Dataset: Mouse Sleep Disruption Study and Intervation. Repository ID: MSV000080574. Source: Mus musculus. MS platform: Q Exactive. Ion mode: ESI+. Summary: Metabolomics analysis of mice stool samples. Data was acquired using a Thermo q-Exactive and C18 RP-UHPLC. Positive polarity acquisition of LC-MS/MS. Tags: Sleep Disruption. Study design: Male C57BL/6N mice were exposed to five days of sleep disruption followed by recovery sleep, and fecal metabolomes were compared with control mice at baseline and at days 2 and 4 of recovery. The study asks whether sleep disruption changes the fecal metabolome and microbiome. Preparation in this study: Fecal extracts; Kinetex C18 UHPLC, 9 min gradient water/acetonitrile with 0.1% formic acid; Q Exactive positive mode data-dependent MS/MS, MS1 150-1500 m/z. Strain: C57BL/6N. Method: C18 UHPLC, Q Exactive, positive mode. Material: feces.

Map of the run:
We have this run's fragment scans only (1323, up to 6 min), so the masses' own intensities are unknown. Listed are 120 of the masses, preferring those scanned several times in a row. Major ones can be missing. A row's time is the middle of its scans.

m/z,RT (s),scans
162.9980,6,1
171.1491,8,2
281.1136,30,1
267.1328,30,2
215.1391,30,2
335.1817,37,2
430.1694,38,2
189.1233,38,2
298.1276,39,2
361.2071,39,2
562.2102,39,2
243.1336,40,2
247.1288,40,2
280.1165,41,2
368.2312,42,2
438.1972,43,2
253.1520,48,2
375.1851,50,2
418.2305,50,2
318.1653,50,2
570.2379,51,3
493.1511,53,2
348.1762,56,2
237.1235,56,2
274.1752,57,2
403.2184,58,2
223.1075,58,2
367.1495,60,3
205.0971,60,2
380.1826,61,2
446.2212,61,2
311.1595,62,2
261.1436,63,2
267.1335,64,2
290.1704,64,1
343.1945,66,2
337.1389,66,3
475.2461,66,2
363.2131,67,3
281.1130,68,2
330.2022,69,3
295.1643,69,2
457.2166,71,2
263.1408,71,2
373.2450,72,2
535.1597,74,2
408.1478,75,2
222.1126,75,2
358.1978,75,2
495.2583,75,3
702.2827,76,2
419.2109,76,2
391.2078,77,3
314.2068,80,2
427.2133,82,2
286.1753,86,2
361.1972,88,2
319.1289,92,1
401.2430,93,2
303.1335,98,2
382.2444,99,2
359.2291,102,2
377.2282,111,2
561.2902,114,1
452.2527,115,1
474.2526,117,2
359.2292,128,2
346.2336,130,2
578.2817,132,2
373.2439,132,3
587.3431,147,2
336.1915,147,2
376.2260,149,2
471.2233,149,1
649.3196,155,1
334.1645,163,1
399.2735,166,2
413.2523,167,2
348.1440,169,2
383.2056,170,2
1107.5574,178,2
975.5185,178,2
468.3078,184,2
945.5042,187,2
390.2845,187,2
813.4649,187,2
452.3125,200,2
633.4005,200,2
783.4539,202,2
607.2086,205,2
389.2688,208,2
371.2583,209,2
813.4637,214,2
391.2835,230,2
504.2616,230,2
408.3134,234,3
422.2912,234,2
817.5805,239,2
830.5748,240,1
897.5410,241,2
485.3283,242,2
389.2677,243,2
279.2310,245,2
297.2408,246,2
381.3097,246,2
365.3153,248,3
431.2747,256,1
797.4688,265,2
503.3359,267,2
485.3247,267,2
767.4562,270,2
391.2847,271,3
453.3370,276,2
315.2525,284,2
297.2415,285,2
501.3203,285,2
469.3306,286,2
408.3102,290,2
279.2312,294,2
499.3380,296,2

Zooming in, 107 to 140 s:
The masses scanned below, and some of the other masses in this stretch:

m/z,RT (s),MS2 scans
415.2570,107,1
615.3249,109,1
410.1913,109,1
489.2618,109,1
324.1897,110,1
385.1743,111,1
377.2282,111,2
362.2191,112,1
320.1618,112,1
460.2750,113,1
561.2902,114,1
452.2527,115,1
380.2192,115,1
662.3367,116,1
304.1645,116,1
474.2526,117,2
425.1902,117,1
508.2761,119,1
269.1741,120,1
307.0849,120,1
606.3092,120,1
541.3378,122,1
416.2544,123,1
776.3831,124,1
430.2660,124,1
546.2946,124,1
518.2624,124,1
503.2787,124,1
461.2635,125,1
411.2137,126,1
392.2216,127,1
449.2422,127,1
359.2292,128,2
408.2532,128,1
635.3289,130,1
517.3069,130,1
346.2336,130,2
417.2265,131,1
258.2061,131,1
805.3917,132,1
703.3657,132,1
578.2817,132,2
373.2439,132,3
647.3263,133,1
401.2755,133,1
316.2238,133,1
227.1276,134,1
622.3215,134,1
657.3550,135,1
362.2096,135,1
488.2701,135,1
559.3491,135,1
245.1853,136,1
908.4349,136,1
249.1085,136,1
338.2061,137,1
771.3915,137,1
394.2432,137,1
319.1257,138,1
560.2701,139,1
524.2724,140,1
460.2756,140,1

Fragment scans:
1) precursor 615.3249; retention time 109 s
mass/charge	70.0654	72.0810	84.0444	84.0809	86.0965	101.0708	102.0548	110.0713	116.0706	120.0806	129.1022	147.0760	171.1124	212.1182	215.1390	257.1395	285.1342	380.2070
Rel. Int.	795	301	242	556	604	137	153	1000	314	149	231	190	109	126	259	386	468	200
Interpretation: C29H43N8O7+; most likely C29H42N8O7 as [M+H]+. No structure assigned. Confidence 0.78.
Peak formulas, by exact mass:
215.1390 C10H19N2O3+
212.1182 C13H14N3+
171.1124 C8H15N2O2+
147.0760 C5H11N2O3+
129.1022 C6H13N2O+
116.0706 C5H10NO2+
110.0713 C5H8N3+
102.0548 C4H8NO2+
101.0708 C4H9N2O+
86.0965 C5H12N+
84.0809 C5H10N+
84.0444 C4H6NO+
72.0810 C4H10N+
70.0654 C4H8N+

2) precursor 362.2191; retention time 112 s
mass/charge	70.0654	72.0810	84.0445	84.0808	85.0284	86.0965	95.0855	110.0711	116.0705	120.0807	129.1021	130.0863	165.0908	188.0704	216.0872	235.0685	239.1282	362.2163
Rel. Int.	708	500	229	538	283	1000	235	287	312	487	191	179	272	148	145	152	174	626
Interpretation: Likely the lipid CAR 10:1;O3 (C17H31NO7, [M+H]+). A better scan would help confirm this. Confidence 0.73.
Peak formulas, by exact mass:
362.2163 precursor
216.0872 C9H14NO5+ (loss of C8H18O2)
188.0704 C11H10NO2+
165.0908 C10H13O2+
130.0863 C6H12NO2+
116.0705 C5H10NO2+
95.0855 C7H11+
86.0965 C5H12N+
85.0284 C4H5O2+
84.0808 C5H10N+
84.0445 C4H6NO+
72.0810 C4H10N+
70.0654 C4H8N+

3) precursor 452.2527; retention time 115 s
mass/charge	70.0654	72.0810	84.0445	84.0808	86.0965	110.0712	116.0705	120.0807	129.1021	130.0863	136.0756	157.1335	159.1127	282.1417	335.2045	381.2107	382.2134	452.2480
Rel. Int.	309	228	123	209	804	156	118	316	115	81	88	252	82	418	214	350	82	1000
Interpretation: Low-mass fragments fit 116.0705 C5H10NO2+, 86.0965 C5H12N+, 84.0808 C5H10N+, 84.0445 C4H6NO+, 72.0810 C4H10N+, 70.0654 C4H8N+. Often a marker: 86.0965 (leucine or isoleucine immonium), 84.0808 (lysine or pipecolate immonium), 84.0445 (glutamate or glutamine fragment); isomers are possible. No confident formula. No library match.

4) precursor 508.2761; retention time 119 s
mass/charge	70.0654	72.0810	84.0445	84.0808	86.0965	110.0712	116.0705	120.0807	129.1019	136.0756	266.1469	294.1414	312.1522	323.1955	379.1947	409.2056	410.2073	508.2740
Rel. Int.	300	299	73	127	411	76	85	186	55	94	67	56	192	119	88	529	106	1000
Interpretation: Low-mass fragments fit 116.0705 C5H10NO2+, 86.0965 C5H12N+, 84.0808 C5H10N+, 84.0445 C4H6NO+, 72.0810 C4H10N+, 70.0654 C4H8N+. Often a marker: 86.0965 (leucine or isoleucine immonium), 84.0808 (lysine or pipecolate immonium), 70.0654 (proline immonium); isomers are possible. No confident formula. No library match.

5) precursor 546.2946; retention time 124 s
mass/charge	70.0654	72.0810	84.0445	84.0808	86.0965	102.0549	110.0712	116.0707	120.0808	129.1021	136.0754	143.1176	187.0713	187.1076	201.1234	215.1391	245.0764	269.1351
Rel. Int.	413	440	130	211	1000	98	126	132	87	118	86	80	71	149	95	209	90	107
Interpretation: Ion formula probably C27H40N5O7+. This spectrum alone may not be enough to confirm it. Confidence 0.62.
Peak formulas, by exact mass:
269.1351 C9H21N2O7+
245.0764 C9H13N2O6+
215.1391 C10H19N2O3+
201.1234 C9H17N2O3+
187.1076 C8H15N2O3+
187.0713 C7H11N2O4+
143.1176 C7H15N2O+
136.0754 C8H10NO+
129.1021 C6H13N2O+
116.0707 C5H10NO2+
110.0712 C5H8N3+
102.0549 C4H8NO2+
86.0965 C5H12N+
84.0808 C5H10N+
84.0445 C4H6NO+
72.0810 C4H10N+
70.0654 C4H8N+

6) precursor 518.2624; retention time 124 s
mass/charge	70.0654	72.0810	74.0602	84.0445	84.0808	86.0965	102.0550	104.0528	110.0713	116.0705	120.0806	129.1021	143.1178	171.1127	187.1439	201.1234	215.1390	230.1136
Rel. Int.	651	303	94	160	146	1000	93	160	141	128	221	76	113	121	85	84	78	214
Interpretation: Low-mass fragments fit 116.0705 C5H10NO2+, 102.0550 C4H8NO2+, 86.0965 C5H12N+, 84.0808 C5H10N+, 84.0445 C4H6NO+, 74.0602 C3H8NO+, 72.0810 C4H10N+, 70.0654 C4H8N+. Often a marker: 86.0965 (leucine or isoleucine immonium), 84.0445 (glutamate or glutamine fragment), 70.0654 (proline immonium); isomers are possible. No confident formula. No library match.

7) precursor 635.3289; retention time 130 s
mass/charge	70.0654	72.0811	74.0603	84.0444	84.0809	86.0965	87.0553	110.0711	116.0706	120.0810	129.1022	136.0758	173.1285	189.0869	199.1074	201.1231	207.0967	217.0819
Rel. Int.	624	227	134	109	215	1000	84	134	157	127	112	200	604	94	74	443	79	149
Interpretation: Low-mass fragments fit 136.0758 C8H10NO+, 116.0706 C5H10NO2+, 87.0553 C3H7N2O+, 86.0965 C5H12N+, 84.0809 C5H10N+, 84.0444 C4H6NO+, 74.0603 C3H8NO+, 72.0811 C4H10N+, 70.0654 C4H8N+. Often a marker: 136.0758 (tyrosine immonium), 86.0965 (leucine or isoleucine immonium), 84.0809 (lysine or pipecolate immonium); isomers are possible. No confident formula. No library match.

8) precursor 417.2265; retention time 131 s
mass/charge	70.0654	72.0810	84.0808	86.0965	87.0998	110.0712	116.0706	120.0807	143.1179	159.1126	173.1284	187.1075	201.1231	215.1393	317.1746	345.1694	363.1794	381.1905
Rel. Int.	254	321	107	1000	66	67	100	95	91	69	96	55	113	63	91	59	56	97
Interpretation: Low-mass fragments fit 116.0706 C5H10NO2+, 86.0965 C5H12N+, 84.0808 C5H10N+, 72.0810 C4H10N+, 70.0654 C4H8N+. Often a marker: 86.0965 (leucine or isoleucine immonium), 70.0654 (proline immonium); isomers are possible. No confident formula. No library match.

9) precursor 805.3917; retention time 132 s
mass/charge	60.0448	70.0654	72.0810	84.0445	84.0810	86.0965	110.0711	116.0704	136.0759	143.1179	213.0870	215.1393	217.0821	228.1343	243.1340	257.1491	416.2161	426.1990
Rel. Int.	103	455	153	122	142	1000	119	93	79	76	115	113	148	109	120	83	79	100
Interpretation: Low-mass fragments fit 136.0759 C8H10NO+, 116.0704 C5H10NO2+, 86.0965 C5H12N+, 84.0810 C5H10N+, 84.0445 C4H6NO+, 72.0810 C4H10N+, 70.0654 C4H8N+, 60.0448 C2H6NO+. Often a marker: 86.0965 (leucine or isoleucine immonium), 70.0654 (proline immonium); isomers are possible. No confident formula. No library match.

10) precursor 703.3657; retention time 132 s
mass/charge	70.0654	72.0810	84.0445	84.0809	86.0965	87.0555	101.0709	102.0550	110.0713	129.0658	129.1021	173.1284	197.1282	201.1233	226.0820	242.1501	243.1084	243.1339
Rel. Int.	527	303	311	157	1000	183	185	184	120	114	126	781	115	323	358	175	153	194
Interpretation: Ion formula probably C34H51N6O10+. This ion alone may not settle the call. Confidence 0.56.
Peak formulas, by exact mass:
242.1501 C11H20N3O3+
226.0820 C9H12N3O4+
201.1233 C9H17N2O3+
197.1282 C10H17N2O2+
173.1284 C8H17N2O2+
129.1021 C6H13N2O+
129.0658 C5H9N2O2+
110.0713 C5H8N3+
102.0550 C4H8NO2+
101.0709 C4H9N2O+
87.0555 C3H7N2O+
86.0965 C5H12N+
84.0809 C5H10N+
84.0445 C4H6NO+
72.0810 C4H10N+
70.0654 C4H8N+

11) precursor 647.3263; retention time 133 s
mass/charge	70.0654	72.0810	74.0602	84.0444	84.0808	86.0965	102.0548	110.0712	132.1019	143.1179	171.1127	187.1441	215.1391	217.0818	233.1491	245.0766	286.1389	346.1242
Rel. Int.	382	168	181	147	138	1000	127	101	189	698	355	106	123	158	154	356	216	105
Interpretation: C27H47N6O12+; most likely C27H46N6O12 as [M+H]+. No structure assigned. Confidence 0.86.
Peak formulas, by exact mass:
286.1389 C12H20N3O5+
233.1491 C10H21N2O4+
215.1391 C10H19N2O3+
187.1441 C9H19N2O2+
171.1127 C8H15N2O2+
143.1179 C7H15N2O+
132.1019 C6H14NO2+
110.0712 C5H8N3+
102.0548 C4H8NO2+
86.0965 C5H12N+
84.0808 C5H10N+
84.0444 C4H6NO+
74.0602 C3H8NO+
72.0810 C4H10N+
70.0654 C4H8N+

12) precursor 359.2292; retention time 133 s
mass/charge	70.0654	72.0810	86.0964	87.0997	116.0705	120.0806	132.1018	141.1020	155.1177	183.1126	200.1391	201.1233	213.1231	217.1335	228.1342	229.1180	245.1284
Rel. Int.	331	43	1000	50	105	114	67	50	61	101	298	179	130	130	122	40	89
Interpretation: [M+H]+ of C16H30N4O5; a weak lead is Asn-Leu-Ile, CCC(C)C(NC(=O)C(CC(C)C)NC(=O)C(N)CC(N)=O)C(=O)O or something close to it. Confidence 0.52.
Peak formulas, by exact mass:
245.1284 C14H17N2O2+
229.1180 C10H17N2O4+ (loss of C6H14N2O)
228.1342 C10H18N3O3+ (loss of C6H13NO2)
217.1335 C13H17N2O+
213.1231 C10H17N2O3+ (loss of C6H14N2O2)
201.1233 C9H17N2O3+ (loss of C7H14N2O2)
200.1391 C9H18N3O2+ (loss of C7H13NO3)
183.1126 C9H15N2O2+ (loss of C7H16N2O3)
155.1177 C8H15N2O+
141.1020 C7H13N2O+
132.1018 C6H14NO2+
116.0705 C5H10NO2+
86.0964 C5H12N+
72.0810 C4H10N+
70.0654 C4H8N+

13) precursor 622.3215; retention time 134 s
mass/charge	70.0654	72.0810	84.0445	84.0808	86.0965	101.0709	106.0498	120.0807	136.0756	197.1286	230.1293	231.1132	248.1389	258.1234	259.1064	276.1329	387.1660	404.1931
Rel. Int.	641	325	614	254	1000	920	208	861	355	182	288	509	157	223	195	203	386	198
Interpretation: Low-mass fragments fit 106.0498 C3H8NO3+, 101.0709 C4H9N2O+, 86.0965 C5H12N+, 84.0808 C5H10N+, 84.0445 C4H6NO+, 72.0810 C4H10N+, 70.0654 C4H8N+. Often a marker: 86.0965 (leucine or isoleucine immonium), 84.0808 (lysine or pipecolate immonium), 84.0445 (glutamate or glutamine fragment); isomers are possible. No confident formula. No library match.

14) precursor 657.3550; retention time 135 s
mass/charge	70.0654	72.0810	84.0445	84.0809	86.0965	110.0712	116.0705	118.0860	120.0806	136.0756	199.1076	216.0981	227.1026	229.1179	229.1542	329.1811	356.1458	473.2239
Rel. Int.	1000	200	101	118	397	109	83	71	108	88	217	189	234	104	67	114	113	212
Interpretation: Low-mass fragments fit 118.0860 C5H12NO2+, 116.0705 C5H10NO2+, 86.0965 C5H12N+, 84.0809 C5H10N+, 84.0445 C4H6NO+, 72.0810 C4H10N+, 70.0654 C4H8N+. Often a marker: 86.0965 (leucine or isoleucine immonium), 70.0654 (proline immonium); isomers are possible. No confident formula. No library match.

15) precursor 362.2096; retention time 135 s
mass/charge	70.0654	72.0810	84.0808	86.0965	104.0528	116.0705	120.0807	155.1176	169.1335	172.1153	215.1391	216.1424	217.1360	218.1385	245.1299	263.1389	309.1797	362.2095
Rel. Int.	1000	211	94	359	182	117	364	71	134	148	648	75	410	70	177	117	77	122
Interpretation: C19H28N3O4+; most likely C19H27N3O4 as [M+H]+. No structure assigned. Confidence 0.80.
Peak formulas, by exact mass:
362.2095 precursor
309.1797 C16H25N2O4+ (loss of C3H3N)
263.1389 C14H19N2O3+ (loss of C5H9NO)
215.1391 C10H19N2O3+ (loss of C9H9NO)
169.1335 C9H17N2O+ (loss of C10H11NO3)
155.1176 C8H15N2O+
116.0705 C5H10NO2+
86.0965 C5H12N+
84.0808 C5H10N+
72.0810 C4H10N+
70.0654 C4H8N+
Chance of each structure for C19H27N3O4 [M+H]+:
Pro-Phe-Val, CC(C)C(NC(=O)C(Cc1ccccc1)NC(=O)C1CCCN1)C(=O)O, p=9%
Phe-Pro-Val, CC(C)C(NC(=O)C1CCCN1C(=O)C(N)Cc1ccccc1)C(=O)O, p=3%
other, p=88%

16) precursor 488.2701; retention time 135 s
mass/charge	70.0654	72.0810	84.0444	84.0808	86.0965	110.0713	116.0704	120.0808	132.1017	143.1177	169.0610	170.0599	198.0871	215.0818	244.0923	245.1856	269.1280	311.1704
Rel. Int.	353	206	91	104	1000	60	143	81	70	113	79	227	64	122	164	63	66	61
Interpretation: C21H38N5O8+; most likely C21H37N5O8 as [M+H]+. No structure assigned. A better scan would help confirm this. Confidence 0.72.
Peak formulas, by exact mass:
245.1856 C12H25N2O3+
244.0923 C9H14N3O5+
215.0818 C12H11N2O2+
198.0871 C8H12N3O3+
170.0599 C11H8NO+
169.0610 C7H9N2O3+
143.1177 C7H15N2O+
132.1017 C6H14NO2+
116.0704 C5H10NO2+
110.0713 C5H8N3+
86.0965 C5H12N+
84.0808 C5H10N+
84.0444 C4H6NO+
72.0810 C4H10N+
70.0654 C4H8N+

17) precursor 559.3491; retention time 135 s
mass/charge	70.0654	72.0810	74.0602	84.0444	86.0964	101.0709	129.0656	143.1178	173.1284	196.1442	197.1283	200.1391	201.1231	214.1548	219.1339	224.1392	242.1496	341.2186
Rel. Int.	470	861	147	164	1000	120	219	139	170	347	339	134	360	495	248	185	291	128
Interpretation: Ion formula probably C30H47N4O6+. This ion alone may not settle the call. Confidence 0.51.
Peak formulas, by exact mass:
341.2186 C16H29N4O4+
242.1496 C11H20N3O3+
224.1392 C11H18N3O2+
219.1339 C9H19N2O4+
214.1548 C10H20N3O2+
201.1231 C9H17N2O3+
200.1391 C9H18N3O2+
197.1283 C10H17N2O2+
196.1442 C10H18N3O+
173.1284 C8H17N2O2+
143.1178 C7H15N2O+
129.0656 C5H9N2O2+
101.0709 C4H9N2O+
86.0964 C5H12N+
84.0444 C4H6NO+
74.0602 C3H8NO+
72.0810 C4H10N+
70.0654 C4H8N+

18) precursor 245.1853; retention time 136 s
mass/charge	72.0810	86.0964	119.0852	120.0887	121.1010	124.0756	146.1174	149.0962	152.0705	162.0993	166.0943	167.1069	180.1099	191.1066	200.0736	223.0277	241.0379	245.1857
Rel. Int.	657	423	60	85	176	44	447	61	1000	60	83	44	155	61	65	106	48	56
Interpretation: C12H25N2O3+; most likely C12H24N2O3 as [M+H]+. No structure assigned. Confidence 0.98.
Peak formulas, by exact mass:
245.1857 precursor
167.1069 C10H15O2+
149.0962 C10H13O+
146.1174 C7H16NO2+ (loss of C5H9NO)
124.0756 C7H10NO+
121.1010 C9H13+
119.0852 C9H11+
86.0964 C5H12N+ (loss of C7H13NO3)
72.0810 C4H10N+ (loss of C8H15NO3)
Chance of each structure for C12H24N2O3 [M+H]+:
COC(=O)C(CC(C)C)NC(=O)C(N)C(C)C, p=11%
other, p=89%

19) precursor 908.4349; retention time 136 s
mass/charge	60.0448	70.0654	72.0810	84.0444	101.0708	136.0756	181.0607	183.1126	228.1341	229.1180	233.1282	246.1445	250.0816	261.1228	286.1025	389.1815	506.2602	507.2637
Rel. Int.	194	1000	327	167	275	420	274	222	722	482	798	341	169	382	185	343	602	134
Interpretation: Ion formula probably C40H62N9O15+. Confidence 0.57.
Peak formulas, by exact mass:
286.1025 C11H16N3O6+
261.1228 C14H17N2O3+
250.0816 C11H12N3O4+
233.1282 C13H17N2O2+
229.1180 C10H17N2O4+
228.1341 C10H18N3O3+
183.1126 C9H15N2O2+
181.0607 C8H9N2O3+
136.0756 C8H10NO+
101.0708 C4H9N2O+
84.0444 C4H6NO+
72.0810 C4H10N+
70.0654 C4H8N+
60.0448 C2H6NO+

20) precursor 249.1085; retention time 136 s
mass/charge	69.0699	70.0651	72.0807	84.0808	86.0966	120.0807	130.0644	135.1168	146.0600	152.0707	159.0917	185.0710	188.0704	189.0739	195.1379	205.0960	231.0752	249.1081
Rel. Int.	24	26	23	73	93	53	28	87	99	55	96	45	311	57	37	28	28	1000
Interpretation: Low-mass fragments fit 135.1168 C10H15+, 130.0644 C9H8N+, 86.0966 C5H12N+, 84.0808 C5H10N+, 72.0807 C4H10N+, 70.0651 C4H8N+, 69.0699 C5H9+. Often a marker: 86.0966 (leucine or isoleucine immonium), 84.0808 (lysine or pipecolate immonium); isomers are possible. No confident formula. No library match.

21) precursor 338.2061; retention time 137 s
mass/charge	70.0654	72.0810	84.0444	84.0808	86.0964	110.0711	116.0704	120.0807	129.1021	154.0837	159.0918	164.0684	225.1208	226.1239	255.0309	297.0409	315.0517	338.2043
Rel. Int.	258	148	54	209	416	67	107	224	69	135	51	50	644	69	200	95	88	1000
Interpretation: C15H29N3NaO4+; most likely C15H29N3O4 as [M+Na]+. No structure assigned. Confidence 0.82.
Peak formulas, by exact mass:
338.2043 precursor
225.1208 C9H18N2NaO3+ (loss of C6H11NO)
164.0684 C7H11NNaO2+ (loss of C8H18N2O2)
159.0918 C10H11N2+
154.0837 C6H13NNaO2+ (loss of C9H16N2O2)
129.1021 C6H13N2O+
116.0704 C5H10NO2+
110.0711 C5H8N3+
86.0964 C5H12N+
84.0808 C5H10N+
84.0444 C4H6NO+
72.0810 C4H10N+
70.0654 C4H8N+

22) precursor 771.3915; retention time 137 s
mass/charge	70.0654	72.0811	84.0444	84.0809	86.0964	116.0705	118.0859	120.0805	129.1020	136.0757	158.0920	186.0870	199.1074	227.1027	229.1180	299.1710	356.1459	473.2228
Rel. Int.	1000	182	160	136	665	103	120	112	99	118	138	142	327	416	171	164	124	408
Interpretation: Ion formula probably C33H55N8O13+. A better scan would help confirm this. Confidence 0.67.
Peak formulas, by exact mass:
199.1074 C9H15N2O3+
186.0870 C7H12N3O3+
158.0920 C6H12N3O2+
136.0757 C8H10NO+
129.1020 C6H13N2O+
118.0859 C5H12NO2+
116.0705 C5H10NO2+
86.0964 C5H12N+
84.0809 C5H10N+
84.0444 C4H6NO+
72.0811 C4H10N+
70.0654 C4H8N+

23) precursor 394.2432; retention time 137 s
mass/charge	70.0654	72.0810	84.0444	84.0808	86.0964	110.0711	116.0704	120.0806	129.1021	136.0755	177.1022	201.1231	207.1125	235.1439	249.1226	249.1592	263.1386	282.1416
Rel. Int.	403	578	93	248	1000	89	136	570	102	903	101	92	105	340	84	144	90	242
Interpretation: Low-mass fragments fit 116.0704 C5H10NO2+, 86.0964 C5H12N+, 84.0808 C5H10N+, 84.0444 C4H6NO+, 72.0810 C4H10N+, 70.0654 C4H8N+. Often a marker: 86.0964 (leucine or isoleucine immonium), 84.0808 (lysine or pipecolate immonium), 70.0654 (proline immonium); isomers are possible. No confident formula. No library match.

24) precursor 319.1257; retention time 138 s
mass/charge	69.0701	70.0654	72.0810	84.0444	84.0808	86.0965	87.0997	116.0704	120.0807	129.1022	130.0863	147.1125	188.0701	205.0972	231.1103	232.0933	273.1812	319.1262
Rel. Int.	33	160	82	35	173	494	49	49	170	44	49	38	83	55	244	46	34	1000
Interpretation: Ion formula probably C14H20N2NaO5+. Confidence 0.59.
Peak formulas, by exact mass:
319.1262 precursor
232.0933 C11H15NNaO3+ (loss of C3H5NO2)
231.1103 C11H16N2NaO2+ (loss of C3H4O3)
205.0972 C11H13N2O2+ (loss of C3H7NaO3)
188.0701 C11H10NO2+
147.1125 C6H15N2O2+ (loss of C8H5NaO3)
130.0863 C6H12NO2+ (loss of C8H8NNaO3)
129.1022 C6H13N2O+ (loss of C8H7NaO4)
116.0704 C5H10NO2+
86.0965 C5H12N+
84.0808 C5H10N+
84.0444 C4H6NO+
72.0810 C4H10N+
70.0654 C4H8N+
69.0701 C5H9+

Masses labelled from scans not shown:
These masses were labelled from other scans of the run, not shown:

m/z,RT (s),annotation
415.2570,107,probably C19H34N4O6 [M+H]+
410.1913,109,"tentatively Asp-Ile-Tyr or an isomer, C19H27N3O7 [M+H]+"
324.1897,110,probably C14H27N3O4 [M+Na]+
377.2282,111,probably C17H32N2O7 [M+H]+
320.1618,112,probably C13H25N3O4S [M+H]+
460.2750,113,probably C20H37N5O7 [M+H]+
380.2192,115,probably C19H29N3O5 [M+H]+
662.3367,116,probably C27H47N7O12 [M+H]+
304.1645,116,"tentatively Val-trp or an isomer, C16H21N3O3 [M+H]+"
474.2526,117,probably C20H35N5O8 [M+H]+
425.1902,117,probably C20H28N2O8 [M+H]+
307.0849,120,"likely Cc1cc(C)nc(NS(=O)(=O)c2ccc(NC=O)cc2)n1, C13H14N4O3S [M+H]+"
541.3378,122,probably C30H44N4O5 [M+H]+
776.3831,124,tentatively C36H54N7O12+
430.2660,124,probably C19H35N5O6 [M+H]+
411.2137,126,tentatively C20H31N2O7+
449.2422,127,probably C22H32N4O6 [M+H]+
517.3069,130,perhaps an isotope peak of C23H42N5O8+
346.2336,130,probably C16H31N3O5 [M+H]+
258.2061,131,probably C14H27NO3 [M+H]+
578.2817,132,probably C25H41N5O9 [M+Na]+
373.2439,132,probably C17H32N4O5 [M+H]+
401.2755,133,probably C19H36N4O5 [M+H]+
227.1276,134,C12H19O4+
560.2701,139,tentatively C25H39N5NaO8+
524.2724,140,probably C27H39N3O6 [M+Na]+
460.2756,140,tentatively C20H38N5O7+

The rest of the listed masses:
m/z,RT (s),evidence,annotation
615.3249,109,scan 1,probably C29H42N8O7 [M+H]+
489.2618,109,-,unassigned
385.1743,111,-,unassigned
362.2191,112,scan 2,"likely CAR 10:1;O3, C17H31NO7 [M+H]+"
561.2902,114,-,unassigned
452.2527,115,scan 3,unassigned
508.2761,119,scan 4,unassigned
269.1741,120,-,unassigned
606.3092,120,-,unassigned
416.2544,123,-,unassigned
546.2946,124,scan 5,tentatively C27H40N5O7+
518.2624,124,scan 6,unassigned
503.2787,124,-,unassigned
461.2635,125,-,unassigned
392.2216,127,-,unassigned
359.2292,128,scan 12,"tentatively Asn-Leu-Ile or an isomer, C16H30N4O5 [M+H]+"
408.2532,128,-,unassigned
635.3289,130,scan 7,unassigned
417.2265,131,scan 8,unassigned
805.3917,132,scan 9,unassigned
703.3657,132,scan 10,tentatively C34H51N6O10+
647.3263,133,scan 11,probably C27H46N6O12 [M+H]+
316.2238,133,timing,probably [M+H]+ of the molecule that gives 338.2061 (C15H29N3O4)
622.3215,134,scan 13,unassigned
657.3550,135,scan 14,unassigned
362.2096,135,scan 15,probably C19H27N3O4 [M+H]+
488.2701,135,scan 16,probably C21H37N5O8 [M+H]+
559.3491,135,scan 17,tentatively C30H47N4O6+
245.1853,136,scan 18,probably C12H24N2O3 [M+H]+
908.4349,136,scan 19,tentatively C40H62N9O15+
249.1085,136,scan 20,unassigned
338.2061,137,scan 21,probably C15H29N3O4 [M+Na]+
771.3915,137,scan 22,tentatively C33H55N8O13+
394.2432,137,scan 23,unassigned
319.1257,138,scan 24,tentatively C14H20N2NaO5+

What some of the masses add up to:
- At 137 s, 2 masses probably come from one molecule, C15H29N3O4: 338.2061 [M+Na]+ and 316.2238 [M+H]+.